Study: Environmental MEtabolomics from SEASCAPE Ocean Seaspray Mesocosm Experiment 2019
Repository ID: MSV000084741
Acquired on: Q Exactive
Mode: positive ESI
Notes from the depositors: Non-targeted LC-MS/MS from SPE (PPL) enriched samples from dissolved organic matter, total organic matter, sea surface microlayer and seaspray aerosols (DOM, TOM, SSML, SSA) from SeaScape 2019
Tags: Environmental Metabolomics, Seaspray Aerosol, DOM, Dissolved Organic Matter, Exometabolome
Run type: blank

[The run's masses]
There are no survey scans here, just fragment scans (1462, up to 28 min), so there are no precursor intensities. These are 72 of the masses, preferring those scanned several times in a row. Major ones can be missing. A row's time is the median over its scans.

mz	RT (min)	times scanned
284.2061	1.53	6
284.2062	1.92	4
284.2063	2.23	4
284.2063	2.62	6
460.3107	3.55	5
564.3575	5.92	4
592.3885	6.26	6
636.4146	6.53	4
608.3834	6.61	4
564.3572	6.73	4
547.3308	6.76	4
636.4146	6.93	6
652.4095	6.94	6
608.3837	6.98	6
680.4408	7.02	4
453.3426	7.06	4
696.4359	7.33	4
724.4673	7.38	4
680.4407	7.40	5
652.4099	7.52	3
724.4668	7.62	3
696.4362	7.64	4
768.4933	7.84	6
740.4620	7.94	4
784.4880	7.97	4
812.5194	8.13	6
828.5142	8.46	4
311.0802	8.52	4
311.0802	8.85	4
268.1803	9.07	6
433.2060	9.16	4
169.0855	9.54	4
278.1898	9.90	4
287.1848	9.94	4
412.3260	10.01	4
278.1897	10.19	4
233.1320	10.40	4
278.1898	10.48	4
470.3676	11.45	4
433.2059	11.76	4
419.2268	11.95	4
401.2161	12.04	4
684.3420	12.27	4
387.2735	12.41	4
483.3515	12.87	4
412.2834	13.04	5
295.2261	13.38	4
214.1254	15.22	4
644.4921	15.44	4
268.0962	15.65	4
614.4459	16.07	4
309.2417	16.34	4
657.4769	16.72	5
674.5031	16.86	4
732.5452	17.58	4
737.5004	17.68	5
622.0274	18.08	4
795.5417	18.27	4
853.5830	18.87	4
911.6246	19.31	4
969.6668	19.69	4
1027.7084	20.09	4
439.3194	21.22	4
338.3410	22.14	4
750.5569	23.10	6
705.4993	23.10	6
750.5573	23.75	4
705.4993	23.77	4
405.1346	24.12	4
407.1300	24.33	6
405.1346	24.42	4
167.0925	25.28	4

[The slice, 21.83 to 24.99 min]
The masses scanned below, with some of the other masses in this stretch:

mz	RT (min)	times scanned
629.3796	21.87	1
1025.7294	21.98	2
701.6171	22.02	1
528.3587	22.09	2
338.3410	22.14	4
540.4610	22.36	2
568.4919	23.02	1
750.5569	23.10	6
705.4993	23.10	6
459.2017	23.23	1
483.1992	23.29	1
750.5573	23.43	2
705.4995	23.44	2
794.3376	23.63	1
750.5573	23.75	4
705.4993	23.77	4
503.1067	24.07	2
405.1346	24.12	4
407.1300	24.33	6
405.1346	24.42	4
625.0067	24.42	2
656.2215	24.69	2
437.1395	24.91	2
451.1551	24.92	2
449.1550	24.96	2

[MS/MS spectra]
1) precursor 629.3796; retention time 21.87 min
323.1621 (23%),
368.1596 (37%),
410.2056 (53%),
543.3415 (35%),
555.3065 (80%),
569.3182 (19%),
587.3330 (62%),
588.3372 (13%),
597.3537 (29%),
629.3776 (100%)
Neutral losses: CH4O to 597.3537, C3H6 to 587.3330. No formula scored well. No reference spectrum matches.

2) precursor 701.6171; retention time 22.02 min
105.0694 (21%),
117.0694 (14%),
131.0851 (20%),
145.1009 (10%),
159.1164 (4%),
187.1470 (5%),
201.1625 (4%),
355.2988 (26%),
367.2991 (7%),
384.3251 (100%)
Tentatively CCCCCCC(O)CCCCCCCCCCC(=O)NCc1cccc(CNC(=O)CCCCCCCCCCC(O)CCCCCC)c1 or a related isomer (C44H80N2O4, [M+H]+).
Fragment ions: 105.0694 C8H9+ | 117.0694 C9H9+ | 131.0851 C10H11+ | 145.1009 C11H13+ | 159.1164 C12H15+ | 187.1470 C14H19+ | 355.2988 C25H39O+ | 367.2991 C26H39O+ | 384.3251 C26H42NO+

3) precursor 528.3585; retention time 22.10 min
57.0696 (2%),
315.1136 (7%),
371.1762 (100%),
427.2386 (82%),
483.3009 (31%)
Neutral losses: C2H7N to 483.3009. Tentative formulas, best first: C32H51NO3P+ 0.26. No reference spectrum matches.

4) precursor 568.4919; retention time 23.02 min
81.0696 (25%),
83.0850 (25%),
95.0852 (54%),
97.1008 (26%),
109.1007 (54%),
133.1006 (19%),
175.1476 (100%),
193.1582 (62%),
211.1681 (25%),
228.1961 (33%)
Tentative composition C34H66NO5+.
Fragment ions: 81.0696 C6H9+ | 83.0850 C6H11+ | 95.0852 C7H11+ | 97.1008 C7H13+ | 109.1007 C8H13+ | 133.1006 C10H13+ | 175.1476 C13H19+ | 193.1582 C13H21O+ | 211.1681 C13H23O2+ | 228.1961 C13H26NO2+

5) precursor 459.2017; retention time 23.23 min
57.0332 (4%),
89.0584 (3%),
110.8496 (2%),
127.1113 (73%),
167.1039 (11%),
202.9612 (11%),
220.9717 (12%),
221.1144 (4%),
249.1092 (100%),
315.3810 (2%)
C20H36NaO8S+; most likely C20H36O8S as [M+Na]+. No structure assigned.
Fragment ions: 127.1113 C8H15O+ | 167.1039 C8H16NaO2+ | 202.9612 C4H4NaO6S+ | 220.9717 C4H6NaO7S+ | 249.1092 C12H18NaO4+

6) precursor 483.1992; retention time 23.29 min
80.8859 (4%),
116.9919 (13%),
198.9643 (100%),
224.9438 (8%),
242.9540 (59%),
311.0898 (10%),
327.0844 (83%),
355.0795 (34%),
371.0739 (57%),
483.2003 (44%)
Tentative formulas, best first: C19H35N2O10S+ 0.13. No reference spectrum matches.

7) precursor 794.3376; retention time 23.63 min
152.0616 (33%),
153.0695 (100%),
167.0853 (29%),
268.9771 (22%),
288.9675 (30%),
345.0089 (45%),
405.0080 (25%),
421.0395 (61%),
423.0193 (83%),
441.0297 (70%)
By mass alone: 167.0853 C13H11+. No formula scored well. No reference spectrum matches.

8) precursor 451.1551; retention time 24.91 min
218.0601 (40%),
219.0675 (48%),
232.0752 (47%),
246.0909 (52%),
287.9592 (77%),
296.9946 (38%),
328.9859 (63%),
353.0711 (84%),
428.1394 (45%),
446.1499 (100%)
Reads as iron adduct ion (FeC17H35N2O6S+).

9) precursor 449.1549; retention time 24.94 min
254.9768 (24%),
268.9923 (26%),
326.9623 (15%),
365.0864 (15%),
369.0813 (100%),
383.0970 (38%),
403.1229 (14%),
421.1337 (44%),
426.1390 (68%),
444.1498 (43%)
Reads as iron adduct ion (FeC17H33N2O8+).

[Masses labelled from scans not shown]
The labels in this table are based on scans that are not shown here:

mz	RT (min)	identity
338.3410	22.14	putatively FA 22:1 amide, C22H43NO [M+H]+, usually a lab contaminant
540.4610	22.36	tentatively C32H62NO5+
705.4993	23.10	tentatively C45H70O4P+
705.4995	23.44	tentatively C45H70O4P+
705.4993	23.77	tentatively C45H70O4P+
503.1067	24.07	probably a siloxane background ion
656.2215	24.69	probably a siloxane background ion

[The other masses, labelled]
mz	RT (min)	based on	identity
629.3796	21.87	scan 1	unassigned
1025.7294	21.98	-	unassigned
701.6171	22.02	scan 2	tentatively CCCCCCC(O)CCCCCCCCCCC(=O)NCc1cccc(CNC(=O)CCCCCCCCCCC(O)CCCCCC)c1 or an isomer, C44H80N2O4 [M+H]+, usually a lab contaminant
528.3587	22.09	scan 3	unassigned
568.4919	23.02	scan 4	tentatively C34H66NO5+
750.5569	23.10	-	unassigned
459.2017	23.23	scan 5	probably C20H36O8S [M+Na]+
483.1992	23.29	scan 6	unassigned
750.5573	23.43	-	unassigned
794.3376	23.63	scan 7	unassigned
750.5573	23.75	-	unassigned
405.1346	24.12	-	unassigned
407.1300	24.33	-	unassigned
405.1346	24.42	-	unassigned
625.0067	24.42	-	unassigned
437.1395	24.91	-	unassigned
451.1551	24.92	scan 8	probably an iron adduct ion
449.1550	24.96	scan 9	probably an iron adduct ion